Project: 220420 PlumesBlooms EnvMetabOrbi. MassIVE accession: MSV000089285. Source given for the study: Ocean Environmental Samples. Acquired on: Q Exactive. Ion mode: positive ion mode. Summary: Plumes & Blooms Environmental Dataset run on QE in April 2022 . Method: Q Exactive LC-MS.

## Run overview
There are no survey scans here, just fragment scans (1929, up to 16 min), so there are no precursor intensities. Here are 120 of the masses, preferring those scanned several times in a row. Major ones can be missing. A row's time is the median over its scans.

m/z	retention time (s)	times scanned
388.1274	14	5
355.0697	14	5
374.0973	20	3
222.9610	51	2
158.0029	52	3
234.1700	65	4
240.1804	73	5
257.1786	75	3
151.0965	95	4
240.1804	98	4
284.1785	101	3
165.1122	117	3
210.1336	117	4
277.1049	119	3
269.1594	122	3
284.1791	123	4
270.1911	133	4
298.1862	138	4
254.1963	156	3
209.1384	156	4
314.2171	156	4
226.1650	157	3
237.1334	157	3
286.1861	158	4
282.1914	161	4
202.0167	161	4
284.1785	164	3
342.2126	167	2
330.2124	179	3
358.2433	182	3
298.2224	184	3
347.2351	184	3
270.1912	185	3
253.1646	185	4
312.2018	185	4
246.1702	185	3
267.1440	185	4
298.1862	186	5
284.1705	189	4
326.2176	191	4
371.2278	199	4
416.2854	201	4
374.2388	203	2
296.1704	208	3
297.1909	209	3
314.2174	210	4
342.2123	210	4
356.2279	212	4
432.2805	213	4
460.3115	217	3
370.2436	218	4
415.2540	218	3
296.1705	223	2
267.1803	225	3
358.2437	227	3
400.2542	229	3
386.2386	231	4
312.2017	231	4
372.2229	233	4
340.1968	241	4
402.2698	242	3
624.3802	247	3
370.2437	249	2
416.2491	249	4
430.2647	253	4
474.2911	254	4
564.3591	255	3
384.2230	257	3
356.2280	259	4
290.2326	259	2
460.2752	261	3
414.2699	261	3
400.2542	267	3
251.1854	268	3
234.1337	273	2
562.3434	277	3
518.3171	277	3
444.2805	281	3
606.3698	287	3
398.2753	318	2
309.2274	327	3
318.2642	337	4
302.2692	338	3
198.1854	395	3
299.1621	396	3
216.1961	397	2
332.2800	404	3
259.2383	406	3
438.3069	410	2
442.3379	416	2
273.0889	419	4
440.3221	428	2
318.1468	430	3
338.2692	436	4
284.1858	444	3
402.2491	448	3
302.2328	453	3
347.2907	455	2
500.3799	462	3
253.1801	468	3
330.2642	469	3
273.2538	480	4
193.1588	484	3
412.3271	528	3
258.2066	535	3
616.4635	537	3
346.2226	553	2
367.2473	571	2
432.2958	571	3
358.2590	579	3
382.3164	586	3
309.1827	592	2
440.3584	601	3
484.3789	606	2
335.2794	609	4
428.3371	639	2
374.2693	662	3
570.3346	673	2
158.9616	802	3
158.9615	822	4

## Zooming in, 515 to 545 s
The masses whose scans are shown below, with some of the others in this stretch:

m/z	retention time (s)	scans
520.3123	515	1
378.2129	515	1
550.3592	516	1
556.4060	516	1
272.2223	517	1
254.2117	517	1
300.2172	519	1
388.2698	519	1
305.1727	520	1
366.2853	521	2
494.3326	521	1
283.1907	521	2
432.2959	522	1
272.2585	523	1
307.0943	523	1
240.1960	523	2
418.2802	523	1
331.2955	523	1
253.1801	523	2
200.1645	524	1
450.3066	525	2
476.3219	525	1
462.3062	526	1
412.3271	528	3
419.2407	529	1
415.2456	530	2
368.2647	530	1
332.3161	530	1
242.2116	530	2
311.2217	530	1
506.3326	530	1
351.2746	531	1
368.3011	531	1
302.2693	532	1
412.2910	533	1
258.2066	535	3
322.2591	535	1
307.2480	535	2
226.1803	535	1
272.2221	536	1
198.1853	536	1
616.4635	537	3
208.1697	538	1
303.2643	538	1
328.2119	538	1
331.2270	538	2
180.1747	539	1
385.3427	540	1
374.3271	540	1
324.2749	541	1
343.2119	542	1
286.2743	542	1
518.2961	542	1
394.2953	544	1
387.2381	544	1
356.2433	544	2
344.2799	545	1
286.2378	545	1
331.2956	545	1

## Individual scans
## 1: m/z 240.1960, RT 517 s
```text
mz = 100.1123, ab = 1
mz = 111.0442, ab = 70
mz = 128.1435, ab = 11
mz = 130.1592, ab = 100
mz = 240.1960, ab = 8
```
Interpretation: Ion C14H26NO2+, likely [M+H]+ of C14H25NO2; structure open. Confidence 0.92.
Fragment ions: 111.0442 C6H7O2+; 128.1435 C8H18N+; 130.1592 C8H20N+; 240.1960 precursor
Ranked candidates for C14H25NO2 [M+H]+: [5-[(octylamino)methyl]furan-2-yl]methanol, CCCCCCCCNCc1ccc(CO)o1, p=0.45; [5-[(dibutylamino)methyl]furan-2-yl]methanol, CCCCN(CCCC)Cc1ccc(CO)o1, p=0.24; [5-[[bis(2-methylpropyl)amino]methyl]furan-2-yl]methanol, CC(C)CN(Cc1ccc(CO)o1)CC(C)C, p=0.04; other, p=0.27

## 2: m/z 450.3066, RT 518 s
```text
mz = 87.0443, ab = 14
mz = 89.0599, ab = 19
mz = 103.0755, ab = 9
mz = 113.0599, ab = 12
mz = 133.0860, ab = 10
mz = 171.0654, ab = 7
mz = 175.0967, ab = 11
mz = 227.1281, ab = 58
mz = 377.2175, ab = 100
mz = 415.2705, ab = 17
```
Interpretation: Ion formula probably C22H44NO8+. Confidence 0.59.
Fragment ions: 87.0443 C4H7O2+; 89.0599 C4H9O2+; 103.0755 C5H11O2+; 113.0599 C6H9O2+; 171.0654 C8H11O4+; 175.0967 C8H15O4+; 227.1281 C12H19O4+; 377.2175 C18H33O8+; 415.2705 C22H39O7+

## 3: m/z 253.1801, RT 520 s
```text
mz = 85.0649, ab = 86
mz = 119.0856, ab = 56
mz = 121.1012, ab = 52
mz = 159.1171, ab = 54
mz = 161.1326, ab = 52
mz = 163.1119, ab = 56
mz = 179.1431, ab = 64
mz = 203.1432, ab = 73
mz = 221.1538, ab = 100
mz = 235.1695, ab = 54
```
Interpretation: Ion C15H25O3+, likely [M+H]+ of C15H24O3; structure open. Confidence 0.85.
Fragment ions: 85.0649 C5H9O+; 119.0856 C9H11+; 121.1012 C9H13+; 159.1171 C12H15+; 161.1326 C12H17+; 163.1119 C11H15O+; 179.1431 C12H19O+; 203.1432 C14H19O+; 221.1538 C14H21O2+; 235.1695 C15H23O2+

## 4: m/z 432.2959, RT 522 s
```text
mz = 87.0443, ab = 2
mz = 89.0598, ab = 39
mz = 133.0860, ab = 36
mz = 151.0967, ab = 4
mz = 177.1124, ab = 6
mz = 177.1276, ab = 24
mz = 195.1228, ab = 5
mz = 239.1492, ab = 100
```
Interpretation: Ion formula probably C22H42NO7+. Confidence 0.67.
Fragment ions: 89.0598 C4H9O2+; 177.1124 C8H17O4+; 177.1276 C12H17O+; 195.1228 C8H19O5+; 239.1492 C10H23O6+

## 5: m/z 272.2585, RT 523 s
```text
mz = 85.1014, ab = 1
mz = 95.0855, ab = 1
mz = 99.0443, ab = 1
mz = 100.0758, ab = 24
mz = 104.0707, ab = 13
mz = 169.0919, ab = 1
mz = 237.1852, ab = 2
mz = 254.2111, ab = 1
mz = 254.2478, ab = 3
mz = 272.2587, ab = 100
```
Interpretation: Ion C16H34NO2+, likely [M+H]+ of C16H33NO2; structure open. Confidence 0.90.
Fragment ions: 85.1014 C6H13+; 100.0758 C5H10NO+; 104.0707 C4H10NO2+; 254.2478 C16H32NO+; 272.2587 precursor

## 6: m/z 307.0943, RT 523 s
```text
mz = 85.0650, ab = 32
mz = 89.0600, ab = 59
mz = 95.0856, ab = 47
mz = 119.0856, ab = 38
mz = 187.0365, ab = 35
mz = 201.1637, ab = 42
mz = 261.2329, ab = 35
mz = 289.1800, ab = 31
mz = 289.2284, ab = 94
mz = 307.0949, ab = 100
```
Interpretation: Fragments with one fitting formula: 119.0856 C9H11+, 95.0856 C7H11+, 89.0600 C4H9O2+, 85.0650 C5H9O+. Possible markers: 89.0600 (polyethylene glycol unit).

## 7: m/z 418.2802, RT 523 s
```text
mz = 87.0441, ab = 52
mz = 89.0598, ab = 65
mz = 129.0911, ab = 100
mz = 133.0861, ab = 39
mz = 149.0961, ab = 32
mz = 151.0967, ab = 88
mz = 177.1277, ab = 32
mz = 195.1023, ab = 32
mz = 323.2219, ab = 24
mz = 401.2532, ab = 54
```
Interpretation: Ion formula probably C21H40NO7+. Confidence 0.81.
Fragment ions: 87.0441 C4H7O2+; 89.0598 C4H9O2+; 129.0911 C7H13O2+; 149.0961 C10H13O+; 151.0967 C6H15O4+; 177.1277 C12H17O+; 195.1023 C11H15O3+; 323.2219 C19H31O4+; 401.2532 C21H37O7+

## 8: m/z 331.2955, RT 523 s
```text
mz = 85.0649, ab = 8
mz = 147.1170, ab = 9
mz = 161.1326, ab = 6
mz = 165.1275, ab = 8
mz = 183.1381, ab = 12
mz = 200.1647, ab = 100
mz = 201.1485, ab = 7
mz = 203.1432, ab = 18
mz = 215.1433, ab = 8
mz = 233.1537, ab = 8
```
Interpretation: Fragments with one fitting formula: 85.0649 C5H9O+. Tentative formulas, best first: C18H39N2O3+, score 0.17.

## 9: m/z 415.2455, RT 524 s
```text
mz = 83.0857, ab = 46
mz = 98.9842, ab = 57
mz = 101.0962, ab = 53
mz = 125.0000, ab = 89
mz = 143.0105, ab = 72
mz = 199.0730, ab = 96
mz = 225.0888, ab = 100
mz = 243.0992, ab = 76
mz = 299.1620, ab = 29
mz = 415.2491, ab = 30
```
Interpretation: [M+H]+ of C18H39O8P; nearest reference CCCCOCCOP(=O)(OCCOCCCC)OCCOCCC(C)O, or a close isomer.
Fragment ions: 83.0857 C6H11+; 98.9842 H4O4P+; 101.0962 C6H13O+; 125.0000 C2H6O4P+; 143.0105 C2H8O5P+; 199.0730 C6H16O5P+; 225.0888 C8H18O5P+; 243.0992 C8H20O6P+; 299.1620 C12H28O6P+; 415.2491 precursor

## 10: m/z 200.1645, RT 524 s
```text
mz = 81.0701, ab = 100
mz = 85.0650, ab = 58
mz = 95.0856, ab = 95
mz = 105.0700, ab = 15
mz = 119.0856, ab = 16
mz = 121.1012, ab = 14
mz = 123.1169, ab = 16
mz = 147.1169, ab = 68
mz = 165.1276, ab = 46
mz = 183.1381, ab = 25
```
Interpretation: The ion is C11H22NO2+. Confidence 0.96.
Fragment ions: 81.0701 C6H9+; 85.0650 C5H9O+; 95.0856 C7H11+; 105.0700 C8H9+; 119.0856 C9H11+; 121.1012 C9H13+; 123.1169 C9H15+; 147.1169 C11H15+; 165.1276 C11H17O+; 183.1381 C11H19O2+

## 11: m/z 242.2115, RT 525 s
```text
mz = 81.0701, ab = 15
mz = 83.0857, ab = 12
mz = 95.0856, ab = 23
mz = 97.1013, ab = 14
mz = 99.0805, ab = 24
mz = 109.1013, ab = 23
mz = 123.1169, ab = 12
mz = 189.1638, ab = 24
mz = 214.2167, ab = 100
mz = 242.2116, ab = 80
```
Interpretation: The ion is C14H28NO2+. Confidence 0.99.
Fragment ions: 81.0701 C6H9+; 83.0857 C6H11+; 95.0856 C7H11+; 97.1013 C7H13+; 99.0805 C6H11O+; 109.1013 C8H13+; 123.1169 C9H15+; 189.1638 C14H21+; 214.2167 C13H28NO+; 242.2116 precursor

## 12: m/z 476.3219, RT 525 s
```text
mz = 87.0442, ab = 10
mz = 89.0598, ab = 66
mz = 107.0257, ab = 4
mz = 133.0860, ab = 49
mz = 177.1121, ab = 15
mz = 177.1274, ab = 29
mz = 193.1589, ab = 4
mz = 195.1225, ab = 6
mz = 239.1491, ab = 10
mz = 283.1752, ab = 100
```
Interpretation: Ion formula probably C24H46NO8+. The call may need more than this one scan. Confidence 0.68.
Fragment ions: 87.0442 C4H7O2+; 89.0598 C4H9O2+; 177.1121 C8H17O4+; 177.1274 C12H17O+; 195.1225 C8H19O5+; 239.1491 C10H23O6+; 283.1752 C12H27O7+

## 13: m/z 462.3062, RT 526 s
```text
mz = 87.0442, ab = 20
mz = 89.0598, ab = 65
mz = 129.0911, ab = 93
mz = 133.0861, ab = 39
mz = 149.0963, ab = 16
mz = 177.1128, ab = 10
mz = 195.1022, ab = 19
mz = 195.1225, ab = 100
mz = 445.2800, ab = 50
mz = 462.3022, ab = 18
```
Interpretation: Ion formula probably C23H44NO8+. Confidence 0.81.
Fragment ions: 87.0442 C4H7O2+; 89.0598 C4H9O2+; 129.0911 C7H13O2+; 149.0963 C10H13O+; 177.1128 C8H17O4+; 195.1022 C11H15O3+; 195.1225 C8H19O5+; 445.2800 C23H41O8+; 462.3022 precursor

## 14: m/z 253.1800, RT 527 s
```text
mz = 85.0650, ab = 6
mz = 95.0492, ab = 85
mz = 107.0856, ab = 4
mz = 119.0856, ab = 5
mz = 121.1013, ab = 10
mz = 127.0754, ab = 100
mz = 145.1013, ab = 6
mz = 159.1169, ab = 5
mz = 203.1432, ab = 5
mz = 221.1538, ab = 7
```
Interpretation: Ion C15H25O3+, likely [M+H]+ of C15H24O3; structure open. Confidence 0.90.
Fragment ions: 85.0650 C5H9O+; 95.0492 C6H7O+; 107.0856 C8H11+; 119.0856 C9H11+; 121.1013 C9H13+; 127.0754 C7H11O2+; 159.1169 C12H15+; 203.1432 C14H19O+; 221.1538 C14H21O2+

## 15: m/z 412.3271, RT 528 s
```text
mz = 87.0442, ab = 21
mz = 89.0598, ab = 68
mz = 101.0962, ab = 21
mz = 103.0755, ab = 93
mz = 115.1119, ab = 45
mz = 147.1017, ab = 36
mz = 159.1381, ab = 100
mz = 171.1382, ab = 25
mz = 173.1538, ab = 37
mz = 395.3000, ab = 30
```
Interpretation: Ion C20H46NO7+, likely [M+NH4]+ of C20H42O7; structure open. Confidence 0.87.
Fragment ions: 87.0442 C4H7O2+; 89.0598 C4H9O2+; 101.0962 C6H13O+; 103.0755 C5H11O2+; 115.1119 C7H15O+; 147.1017 C7H15O3+; 159.1381 C9H19O2+; 171.1382 C10H19O2+; 173.1538 C10H21O2+; 395.3000 C20H43O7+

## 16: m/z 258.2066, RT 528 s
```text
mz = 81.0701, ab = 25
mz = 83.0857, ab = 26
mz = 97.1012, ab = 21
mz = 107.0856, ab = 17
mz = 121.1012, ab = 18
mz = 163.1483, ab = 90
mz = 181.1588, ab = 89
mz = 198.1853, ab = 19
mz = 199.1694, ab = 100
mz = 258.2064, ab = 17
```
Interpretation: The ion is C14H28NO3+. Confidence 1.00.
Fragment ions: 81.0701 C6H9+; 83.0857 C6H11+; 97.1012 C7H13+; 107.0856 C8H11+; 121.1012 C9H13+; 163.1483 C12H19+; 181.1588 C12H21O+; 198.1853 C12H24NO+; 199.1694 C12H23O2+; 258.2064 precursor

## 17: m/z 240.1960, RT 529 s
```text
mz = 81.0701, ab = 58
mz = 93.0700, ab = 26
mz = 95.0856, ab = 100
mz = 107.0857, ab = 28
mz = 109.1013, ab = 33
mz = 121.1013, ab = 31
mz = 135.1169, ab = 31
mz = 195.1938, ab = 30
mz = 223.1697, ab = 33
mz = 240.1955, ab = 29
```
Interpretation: The ion is C14H26NO2+. Confidence 0.99.
Fragment ions: 81.0701 C6H9+; 93.0700 C7H9+; 95.0856 C7H11+; 107.0857 C8H11+; 109.1013 C8H13+; 121.1013 C9H13+; 135.1169 C10H15+; 223.1697 C14H23O2+; 240.1955 precursor

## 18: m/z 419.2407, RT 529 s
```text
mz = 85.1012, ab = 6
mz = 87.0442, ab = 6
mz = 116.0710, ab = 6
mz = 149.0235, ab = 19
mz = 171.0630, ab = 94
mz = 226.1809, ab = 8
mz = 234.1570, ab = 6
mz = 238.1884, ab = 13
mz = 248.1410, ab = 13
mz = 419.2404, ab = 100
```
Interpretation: Ion formula probably C22H36NaO6+. Confidence 0.55.
Fragment ions: 85.1012 C6H13+; 87.0442 C4H7O2+; 149.0235 C8H5O3+; 171.0630 C6H12NaO4+; 248.1410 C15H20O3+•; 419.2404 precursor

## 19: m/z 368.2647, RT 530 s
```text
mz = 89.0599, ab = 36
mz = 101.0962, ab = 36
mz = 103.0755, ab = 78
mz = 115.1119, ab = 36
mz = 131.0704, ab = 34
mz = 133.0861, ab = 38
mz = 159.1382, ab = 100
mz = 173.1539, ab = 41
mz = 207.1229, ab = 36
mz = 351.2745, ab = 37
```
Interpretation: Ion C17H38NO7+, likely [M+NH4]+ of C17H34O7; structure open. Confidence 0.85.
Fragment ions: 89.0599 C4H9O2+; 101.0962 C6H13O+; 103.0755 C5H11O2+; 115.1119 C7H15O+; 131.0704 C6H11O3+; 159.1382 C9H19O2+; 173.1539 C10H21O2+; 207.1229 C9H19O5+

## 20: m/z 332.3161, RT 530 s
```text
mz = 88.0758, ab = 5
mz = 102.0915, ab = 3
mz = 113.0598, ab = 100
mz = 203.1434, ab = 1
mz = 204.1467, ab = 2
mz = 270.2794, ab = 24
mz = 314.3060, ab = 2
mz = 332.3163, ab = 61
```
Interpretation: Ion formula probably C19H42NO3+. Confidence 0.77.
Fragment ions: 88.0758 C4H10NO+; 113.0598 C6H9O2+; 270.2794 C17H36NO+; 332.3163 precursor

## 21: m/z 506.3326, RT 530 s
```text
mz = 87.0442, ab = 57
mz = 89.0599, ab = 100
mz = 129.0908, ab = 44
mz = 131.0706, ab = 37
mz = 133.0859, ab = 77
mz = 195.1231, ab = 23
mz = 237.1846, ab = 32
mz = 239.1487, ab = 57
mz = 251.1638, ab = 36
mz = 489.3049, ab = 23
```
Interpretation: Ion formula probably C25H48NO9+. Confidence 0.81.
Fragment ions: 87.0442 C4H7O2+; 89.0599 C4H9O2+; 129.0908 C7H13O2+; 131.0706 C6H11O3+; 195.1231 C8H19O5+; 237.1846 C15H25O2+; 239.1487 C10H23O6+; 251.1638 C15H23O3+; 489.3049 C25H45O9+

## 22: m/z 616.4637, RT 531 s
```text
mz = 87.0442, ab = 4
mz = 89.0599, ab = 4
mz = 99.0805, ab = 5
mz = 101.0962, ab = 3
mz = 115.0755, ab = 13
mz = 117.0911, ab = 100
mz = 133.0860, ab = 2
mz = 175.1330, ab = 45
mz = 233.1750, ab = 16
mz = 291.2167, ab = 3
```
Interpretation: [M+NH4]+ of C30H62O11: PPG (10), CC(O)COC(C)COC(C)COC(C)COC(C)COC(C)COC(C)COC(C)COC(C)COC(C)CO, or an isomer much like it. Confidence 0.95. Likely class: Organooxygen compounds.
Fragment ions: 99.0805 C6H11O+; 115.0755 C6H11O2+; 117.0911 C6H13O2+; 175.1330 C9H19O3+; 233.1750 C12H25O4+
Ranked candidates for C30H62O11 [M+NH4]+: PPG (10), CC(O)COC(C)COC(C)COC(C)COC(C)COC(C)COC(C)COC(C)COC(C)COC(C)CO, p=0.48; CC(O)COC(C)COC(C)COC(C)COC(C)COCC(C)OCC(C)OCC(C)OCC(C)OCC(C)O, p=0.10; other, p=0.42

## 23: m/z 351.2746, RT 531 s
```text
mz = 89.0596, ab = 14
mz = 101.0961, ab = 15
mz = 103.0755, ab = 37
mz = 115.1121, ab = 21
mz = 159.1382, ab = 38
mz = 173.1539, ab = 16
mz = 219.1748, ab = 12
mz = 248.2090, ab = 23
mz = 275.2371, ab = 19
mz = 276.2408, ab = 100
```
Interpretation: The ion is C18H39O6+. Another ion of the same compound would help confirm this. Confidence 0.91.
Fragment ions: 89.0596 C4H9O2+; 101.0961 C6H13O+; 103.0755 C5H11O2+; 115.1121 C7H15O+; 159.1382 C9H19O2+; 173.1539 C10H21O2+; 219.1748 C15H23O+

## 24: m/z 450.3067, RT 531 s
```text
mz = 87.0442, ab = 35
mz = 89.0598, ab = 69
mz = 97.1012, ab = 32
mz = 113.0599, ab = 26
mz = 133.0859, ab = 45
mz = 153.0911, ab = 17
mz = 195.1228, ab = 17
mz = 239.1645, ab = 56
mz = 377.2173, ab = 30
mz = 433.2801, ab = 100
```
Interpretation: Ion formula probably C22H44NO8+. Confidence 0.81.
Fragment ions: 87.0442 C4H7O2+; 89.0598 C4H9O2+; 97.1012 C7H13+; 113.0599 C6H9O2+; 153.0911 C9H13O2+; 195.1228 C8H19O5+; 239.1645 C14H23O3+; 377.2173 C18H33O8+; 433.2801 C22H41O8+

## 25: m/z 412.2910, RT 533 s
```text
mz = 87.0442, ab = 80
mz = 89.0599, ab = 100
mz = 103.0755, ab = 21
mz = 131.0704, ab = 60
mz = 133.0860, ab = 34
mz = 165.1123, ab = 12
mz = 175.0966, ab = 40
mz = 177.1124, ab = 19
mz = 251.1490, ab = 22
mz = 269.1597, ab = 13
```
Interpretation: Ion formula probably C19H42NO8+. Confidence 0.81.
Fragment ions: 87.0442 C4H7O2+; 89.0599 C4H9O2+; 103.0755 C5H11O2+; 131.0704 C6H11O3+; 165.1123 C7H17O4+; 175.0966 C8H15O4+; 177.1124 C8H17O4+; 251.1490 C11H23O6+; 269.1597 C11H25O7+

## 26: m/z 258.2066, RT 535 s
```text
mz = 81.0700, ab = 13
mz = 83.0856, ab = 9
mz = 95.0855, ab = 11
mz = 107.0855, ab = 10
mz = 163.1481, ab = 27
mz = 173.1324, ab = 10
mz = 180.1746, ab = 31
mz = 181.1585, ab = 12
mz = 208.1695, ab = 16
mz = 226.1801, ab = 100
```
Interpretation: The ion is C14H28NO3+. Confidence 1.00. Likely class: Fatty Acyls.
Fragment ions: 81.0700 C6H9+; 83.0856 C6H11+; 95.0855 C7H11+; 107.0855 C8H11+; 163.1481 C12H19+; 173.1324 C13H17+; 180.1746 C12H22N+; 181.1585 C12H21O+; 208.1695 C13H22NO+; 226.1801 C13H24NO2+

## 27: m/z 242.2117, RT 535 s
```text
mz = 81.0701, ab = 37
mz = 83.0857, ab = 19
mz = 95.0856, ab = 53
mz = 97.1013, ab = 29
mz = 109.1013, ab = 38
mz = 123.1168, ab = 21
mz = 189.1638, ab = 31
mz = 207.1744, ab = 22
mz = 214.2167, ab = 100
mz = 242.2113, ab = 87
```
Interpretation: The ion is C14H28NO2+. Confidence 0.99.
Fragment ions: 81.0701 C6H9+; 83.0857 C6H11+; 95.0856 C7H11+; 97.1013 C7H13+; 109.1013 C8H13+; 123.1168 C9H15+; 189.1638 C14H21+; 207.1744 C14H23O+; 214.2167 C13H28NO+; 242.2113 precursor

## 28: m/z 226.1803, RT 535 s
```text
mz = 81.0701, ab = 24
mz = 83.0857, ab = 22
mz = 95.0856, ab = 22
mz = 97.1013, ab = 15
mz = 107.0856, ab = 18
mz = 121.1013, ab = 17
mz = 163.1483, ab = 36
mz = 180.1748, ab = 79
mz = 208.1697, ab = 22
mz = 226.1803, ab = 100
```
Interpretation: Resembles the [M+H-H2O]+ spectrum of Brassylic acid (O=C(O)CCCCCCCCCCCC(=O)O, m/z 227.1642); the precursor differs by +HN -O. (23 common, 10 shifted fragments) Ion formula C13H24NO2+. Suggests O replaced by NH (such as acid to amide). The link is tentative.
Fragment ions: 81.0701 C6H9+; 83.0857 C6H11+; 95.0856 C7H11+; 97.1013 C7H13+; 107.0856 C8H11+; 121.1013 C9H13+; 163.1483 C12H19+; 180.1748 C12H22N+; 208.1697 C13H22NO+; 226.1803 precursor

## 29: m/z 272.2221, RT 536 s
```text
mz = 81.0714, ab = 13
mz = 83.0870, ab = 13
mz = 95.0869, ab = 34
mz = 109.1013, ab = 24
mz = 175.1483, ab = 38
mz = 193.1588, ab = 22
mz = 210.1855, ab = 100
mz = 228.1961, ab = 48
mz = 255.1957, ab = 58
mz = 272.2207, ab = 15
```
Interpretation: The ion is C15H30NO3+. Confidence 0.99.
Fragment ions: 109.1013 C8H13+; 175.1483 C13H19+; 193.1588 C13H21O+; 210.1855 C13H24NO+; 228.1961 C13H26NO2+; 255.1957 C15H27O3+; 272.2207 precursor

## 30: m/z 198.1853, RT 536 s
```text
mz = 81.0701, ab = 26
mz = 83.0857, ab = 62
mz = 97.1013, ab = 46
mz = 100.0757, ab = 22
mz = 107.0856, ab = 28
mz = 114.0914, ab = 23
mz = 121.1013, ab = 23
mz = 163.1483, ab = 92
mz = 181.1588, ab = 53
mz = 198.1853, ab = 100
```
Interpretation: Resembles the [M+H-H2O]+ spectrum of 3-hydroxylauric acid (CCCCCCCCCC(O)CC(=O)O, m/z 199.1693); the precursor differs by +HN -O. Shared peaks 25, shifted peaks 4. Ion formula C12H24NO+. Probably O replaced by NH (such as acid to amide); the site is not known.
Fragment ions: 81.0701 C6H9+; 83.0857 C6H11+; 97.1013 C7H13+; 100.0757 C5H10NO+; 107.0856 C8H11+; 114.0914 C6H12NO+; 121.1013 C9H13+; 163.1483 C12H19+; 181.1588 C12H21O+; 198.1853 precursor

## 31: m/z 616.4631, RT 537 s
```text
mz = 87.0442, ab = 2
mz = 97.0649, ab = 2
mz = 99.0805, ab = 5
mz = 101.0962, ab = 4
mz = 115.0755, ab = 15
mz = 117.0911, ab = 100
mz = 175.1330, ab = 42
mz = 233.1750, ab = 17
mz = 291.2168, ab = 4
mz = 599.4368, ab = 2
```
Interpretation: [M+NH4]+ of C30H62O11: PPG (10), CC(O)COC(C)COC(C)COC(C)COC(C)COC(C)COC(C)COC(C)COC(C)COC(C)CO, or an isomer much like it. Confidence 0.95.
Fragment ions: 99.0805 C6H11O+; 101.0962 C6H13O+; 115.0755 C6H11O2+; 117.0911 C6H13O2+; 175.1330 C9H19O3+; 233.1750 C12H25O4+
Ranked candidates for C30H62O11 [M+NH4]+: PPG (10), CC(O)COC(C)COC(C)COC(C)COC(C)COC(C)COC(C)COC(C)COC(C)COC(C)CO, p=0.48; CC(O)COC(C)COC(C)COC(C)COC(C)COCC(C)OCC(C)OCC(C)OCC(C)OCC(C)O, p=0.10; other, p=0.42

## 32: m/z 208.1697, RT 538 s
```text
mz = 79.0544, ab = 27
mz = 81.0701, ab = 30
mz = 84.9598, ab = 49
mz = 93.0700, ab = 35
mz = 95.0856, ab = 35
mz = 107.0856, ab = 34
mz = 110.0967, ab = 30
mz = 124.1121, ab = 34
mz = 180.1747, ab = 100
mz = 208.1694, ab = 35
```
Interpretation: Ion formula probably C13H22NO+. Confidence 0.58.
Fragment ions: 79.0544 C6H7+; 81.0701 C6H9+; 93.0700 C7H9+; 95.0856 C7H11+; 107.0856 C8H11+; 110.0967 C7H12N+; 124.1121 C8H14N+; 180.1747 C12H22N+; 208.1694 precursor

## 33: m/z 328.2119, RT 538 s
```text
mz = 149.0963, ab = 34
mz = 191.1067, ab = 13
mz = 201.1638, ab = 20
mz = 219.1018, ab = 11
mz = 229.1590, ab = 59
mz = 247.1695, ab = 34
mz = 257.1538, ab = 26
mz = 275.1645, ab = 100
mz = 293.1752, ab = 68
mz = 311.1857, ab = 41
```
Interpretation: Ion C17H30NO5+, likely [M+NH4]+ of C17H26O5; structure open. Confidence 1.00.
Fragment ions: 149.0963 C10H13O+; 201.1638 C15H21+; 229.1590 C16H21O+; 247.1695 C16H23O2+; 257.1538 C17H21O2+; 275.1645 C17H23O3+; 293.1752 C17H25O4+; 311.1857 C17H27O5+

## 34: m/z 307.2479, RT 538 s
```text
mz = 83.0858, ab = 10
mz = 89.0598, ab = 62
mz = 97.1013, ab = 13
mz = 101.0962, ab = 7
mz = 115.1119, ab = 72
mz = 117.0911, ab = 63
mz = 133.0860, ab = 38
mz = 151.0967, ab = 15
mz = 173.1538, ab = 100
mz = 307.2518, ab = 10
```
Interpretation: Ion C16H35O5+, likely [M+H]+ of C16H34O5; structure open. Confidence 0.94.
Fragment ions: 83.0858 C6H11+; 89.0598 C4H9O2+; 97.1013 C7H13+; 101.0962 C6H13O+; 115.1119 C7H15O+; 117.0911 C6H13O2+; 151.0967 C6H15O4+; 173.1538 C10H21O2+; 307.2518 precursor

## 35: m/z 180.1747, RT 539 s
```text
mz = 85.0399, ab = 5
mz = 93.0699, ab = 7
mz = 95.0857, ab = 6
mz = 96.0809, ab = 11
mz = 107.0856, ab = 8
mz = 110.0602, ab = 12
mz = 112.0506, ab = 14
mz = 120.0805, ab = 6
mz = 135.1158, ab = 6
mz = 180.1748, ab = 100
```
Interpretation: Ion formula probably C12H22N+. Possibly formed in the source.

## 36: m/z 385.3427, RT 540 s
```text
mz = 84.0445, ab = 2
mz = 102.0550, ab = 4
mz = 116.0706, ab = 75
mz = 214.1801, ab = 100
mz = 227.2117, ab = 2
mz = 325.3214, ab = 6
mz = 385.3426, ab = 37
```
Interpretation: Ion C22H45N2O3+, likely [M+H]+ of C22H44N2O3; structure open. Confidence 0.99. Likely class: Organonitrogen compounds.
Fragment ions: 116.0706 C5H10NO2+; 214.1801 C12H24NO2+; 325.3214 C20H41N2O+; 385.3426 precursor

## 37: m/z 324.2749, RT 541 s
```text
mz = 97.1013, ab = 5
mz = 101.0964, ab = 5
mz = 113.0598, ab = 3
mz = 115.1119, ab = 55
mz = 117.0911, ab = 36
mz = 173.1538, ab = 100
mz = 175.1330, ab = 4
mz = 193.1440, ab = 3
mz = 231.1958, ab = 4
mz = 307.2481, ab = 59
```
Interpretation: Ion C16H38NO5+, likely [M+NH4]+ of C16H34O5; structure open. Confidence 0.99.
Fragment ions: 97.1013 C7H13+; 101.0964 C6H13O+; 115.1119 C7H15O+; 117.0911 C6H13O2+; 173.1538 C10H21O2+; 175.1330 C9H19O3+; 231.1958 C13H27O3+; 307.2481 C16H35O5+
Ranked candidates for C16H34O5 [M+NH4]+: CCCCOCC(C)OCC(C)OCC(C)OCC(C)O, p=0.45; 3-[3-[3-(3-butoxypropoxy)propoxy]propoxy]propan-1-ol, CCCCOCCCOCCCOCCCOCCCO, p=0.16; 2-[2-[2-(2-butoxypropoxy)propoxy]propoxy]propan-1-ol, CCCCOC(C)COC(C)COC(C)COC(C)CO, p=0.04; other, p=0.35

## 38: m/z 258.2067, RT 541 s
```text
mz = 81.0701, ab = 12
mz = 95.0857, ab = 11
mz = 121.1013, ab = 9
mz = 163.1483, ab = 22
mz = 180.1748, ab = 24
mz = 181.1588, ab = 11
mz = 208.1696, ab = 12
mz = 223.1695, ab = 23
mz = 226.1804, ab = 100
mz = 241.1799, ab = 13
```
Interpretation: The ion is C14H28NO3+. Confidence 1.00.
Fragment ions: 81.0701 C6H9+; 95.0857 C7H11+; 121.1013 C9H13+; 163.1483 C12H19+; 180.1748 C12H22N+; 181.1588 C12H21O+; 208.1696 C13H22NO+; 223.1695 C14H23O2+; 226.1804 C13H24NO2+; 241.1799 C14H25O3+

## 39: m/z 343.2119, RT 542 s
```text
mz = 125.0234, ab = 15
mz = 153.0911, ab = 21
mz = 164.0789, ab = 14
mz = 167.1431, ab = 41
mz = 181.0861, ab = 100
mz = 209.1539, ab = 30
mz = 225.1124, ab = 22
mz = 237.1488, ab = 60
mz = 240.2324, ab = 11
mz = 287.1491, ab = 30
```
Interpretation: Ion C18H31O6+, likely [M+H]+ of C18H30O6; structure open. Confidence 0.90.
Fragment ions: 125.0234 C6H5O3+; 153.0911 C9H13O2+; 167.1431 C11H19O+; 181.0861 C10H13O3+; 209.1539 C13H21O2+; 225.1124 C12H17O4+; 237.1488 C14H21O3+; 287.1491 C14H23O6+

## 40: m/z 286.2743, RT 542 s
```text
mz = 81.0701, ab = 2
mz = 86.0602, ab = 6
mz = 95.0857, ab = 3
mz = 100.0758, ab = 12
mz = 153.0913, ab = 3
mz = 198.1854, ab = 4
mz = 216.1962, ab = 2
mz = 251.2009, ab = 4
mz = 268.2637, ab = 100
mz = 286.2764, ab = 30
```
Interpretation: The ion is C17H36NO2+. Confidence 1.00.
Fragment ions: 86.0602 C4H8NO+; 100.0758 C5H10NO+; 268.2637 C17H34NO+; 286.2764 precursor

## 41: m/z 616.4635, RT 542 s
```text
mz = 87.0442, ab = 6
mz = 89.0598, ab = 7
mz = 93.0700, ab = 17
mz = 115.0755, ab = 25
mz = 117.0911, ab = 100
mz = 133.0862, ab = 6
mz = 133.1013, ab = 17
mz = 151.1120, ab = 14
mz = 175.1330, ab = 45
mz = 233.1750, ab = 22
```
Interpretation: [M+NH4]+ of C30H62O11: PPG (10), CC(O)COC(C)COC(C)COC(C)COC(C)COC(C)COC(C)COC(C)COC(C)COC(C)CO, or an isomer much like it. Confidence 0.92.
Fragment ions: 87.0442 C4H7O2+; 89.0598 C4H9O2+; 93.0700 C7H9+; 115.0755 C6H11O2+; 117.0911 C6H13O2+; 151.1120 C10H15O+; 175.1330 C9H19O3+; 233.1750 C12H25O4+
Ranked candidates for C30H62O11 [M+NH4]+: PPG (10), CC(O)COC(C)COC(C)COC(C)COC(C)COC(C)COC(C)COC(C)COC(C)COC(C)CO, p=0.47; CC(O)COC(C)COC(C)COC(C)COC(C)COCC(C)OCC(C)OCC(C)OCC(C)OCC(C)O, p=0.10; other, p=0.43

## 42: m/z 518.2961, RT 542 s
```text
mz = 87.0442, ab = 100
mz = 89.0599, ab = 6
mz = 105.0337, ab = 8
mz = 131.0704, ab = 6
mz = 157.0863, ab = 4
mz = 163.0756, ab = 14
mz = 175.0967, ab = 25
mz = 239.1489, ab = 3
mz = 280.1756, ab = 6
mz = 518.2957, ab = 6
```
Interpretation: Ion formula probably C25H44NO10+. The call may need more than this one scan. Confidence 0.67.
Fragment ions: 87.0442 C4H7O2+; 89.0599 C4H9O2+; 105.0337 C7H5O+; 131.0704 C6H11O3+; 163.0756 C10H11O2+; 175.0967 C8H15O4+; 280.1756 C12H26NO6+; 518.2957 precursor

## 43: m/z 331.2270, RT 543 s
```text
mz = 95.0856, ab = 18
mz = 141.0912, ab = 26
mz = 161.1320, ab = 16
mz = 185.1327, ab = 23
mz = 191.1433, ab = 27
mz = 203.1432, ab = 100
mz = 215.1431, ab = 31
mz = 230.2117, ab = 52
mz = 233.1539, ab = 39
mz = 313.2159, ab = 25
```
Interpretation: The ion is C21H31O3+. Confidence 0.99.
Fragment ions: 95.0856 C7H11+; 141.0912 C8H13O2+; 161.1320 C12H17+; 185.1327 C14H17+; 191.1433 C13H19O+; 203.1432 C14H19O+; 215.1431 C15H19O+; 233.1539 C15H21O2+; 313.2159 C21H29O2+

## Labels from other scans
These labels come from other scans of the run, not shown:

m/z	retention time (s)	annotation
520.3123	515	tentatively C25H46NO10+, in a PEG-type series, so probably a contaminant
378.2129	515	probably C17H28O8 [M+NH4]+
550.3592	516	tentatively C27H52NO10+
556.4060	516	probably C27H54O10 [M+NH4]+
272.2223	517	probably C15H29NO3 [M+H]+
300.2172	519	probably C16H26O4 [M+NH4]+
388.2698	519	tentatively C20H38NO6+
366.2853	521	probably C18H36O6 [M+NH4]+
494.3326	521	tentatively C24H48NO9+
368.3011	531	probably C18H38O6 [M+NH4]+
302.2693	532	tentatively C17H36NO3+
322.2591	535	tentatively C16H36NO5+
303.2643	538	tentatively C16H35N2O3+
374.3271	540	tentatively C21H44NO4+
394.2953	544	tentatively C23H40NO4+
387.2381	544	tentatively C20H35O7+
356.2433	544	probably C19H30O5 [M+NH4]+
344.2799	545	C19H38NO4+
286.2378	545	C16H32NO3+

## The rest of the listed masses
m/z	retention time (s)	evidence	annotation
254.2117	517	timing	probably [M+H-H2O]+ of the molecule that gives 272.2223 (C15H29NO3)
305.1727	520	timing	probably [M+Na]+ of the molecule that gives 300.2172 (C16H26O4)
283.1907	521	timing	probably [M+H]+ of the molecule that gives 300.2172 (C16H26O4)
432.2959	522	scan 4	tentatively C22H42NO7+
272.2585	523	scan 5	probably C16H33NO2 [M+H]+
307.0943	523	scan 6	no label
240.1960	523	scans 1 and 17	probably C14H25NO2 [M+H]+
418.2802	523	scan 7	tentatively C21H40NO7+
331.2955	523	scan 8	no label
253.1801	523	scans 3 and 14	probably C15H24O3 [M+H]+
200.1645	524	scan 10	C11H22NO2+
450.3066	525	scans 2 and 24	tentatively C22H44NO8+
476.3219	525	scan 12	tentatively C24H46NO8+
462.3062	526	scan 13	tentatively C23H44NO8+
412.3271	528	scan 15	probably C20H42O7 [M+NH4]+
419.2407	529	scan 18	tentatively C22H36NaO6+
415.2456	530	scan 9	tentatively CCCCOCCOP(=O)(OCCOCCCC)OCCOCCC(C)O or an isomer, C18H39O8P [M+H]+, usually a lab contaminant
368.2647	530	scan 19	probably C17H34O7 [M+NH4]+
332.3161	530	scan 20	tentatively C19H42NO3+
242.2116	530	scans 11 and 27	C14H28NO2+
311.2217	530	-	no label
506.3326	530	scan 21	tentatively C25H48NO9+
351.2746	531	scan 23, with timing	probably [M+H]+ of the molecule that gives 368.3011 (C18H38O6)
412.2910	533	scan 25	tentatively C19H42NO8+
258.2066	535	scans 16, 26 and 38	C14H28NO3+
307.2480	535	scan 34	probably C16H34O5 [M+H]+
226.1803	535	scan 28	C13H24NO2+
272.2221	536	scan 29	C15H30NO3+
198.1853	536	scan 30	C12H24NO+
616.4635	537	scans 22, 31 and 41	PPG (10) or an isomer, C30H62O11 [M+NH4]+, usually a lab contaminant
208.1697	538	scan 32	tentatively C13H22NO+
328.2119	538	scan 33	probably C17H26O5 [M+NH4]+
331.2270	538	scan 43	C21H31O3+
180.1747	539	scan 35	tentatively C12H22N+
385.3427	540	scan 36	probably C22H44N2O3 [M+H]+
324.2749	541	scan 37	probably C16H34O5 [M+NH4]+
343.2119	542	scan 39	probably C18H30O6 [M+H]+
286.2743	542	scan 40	C17H36NO2+
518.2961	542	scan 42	tentatively C25H44NO10+
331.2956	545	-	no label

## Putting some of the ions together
- At 517 s, 2 masses probably come from one molecule, C15H29NO3: 272.2223 [M+H]+ and 254.2117 [M+H-H2O]+.
- At 519 s, 3 masses probably come from one molecule, C16H26O4: 300.2172 [M+NH4]+, 283.1907 [M+H]+ and 305.1727 [M+Na]+.
- At 531 s, 2 masses probably come from one molecule, C18H38O6: 368.3011 [M+NH4]+ and 351.2746 [M+H]+.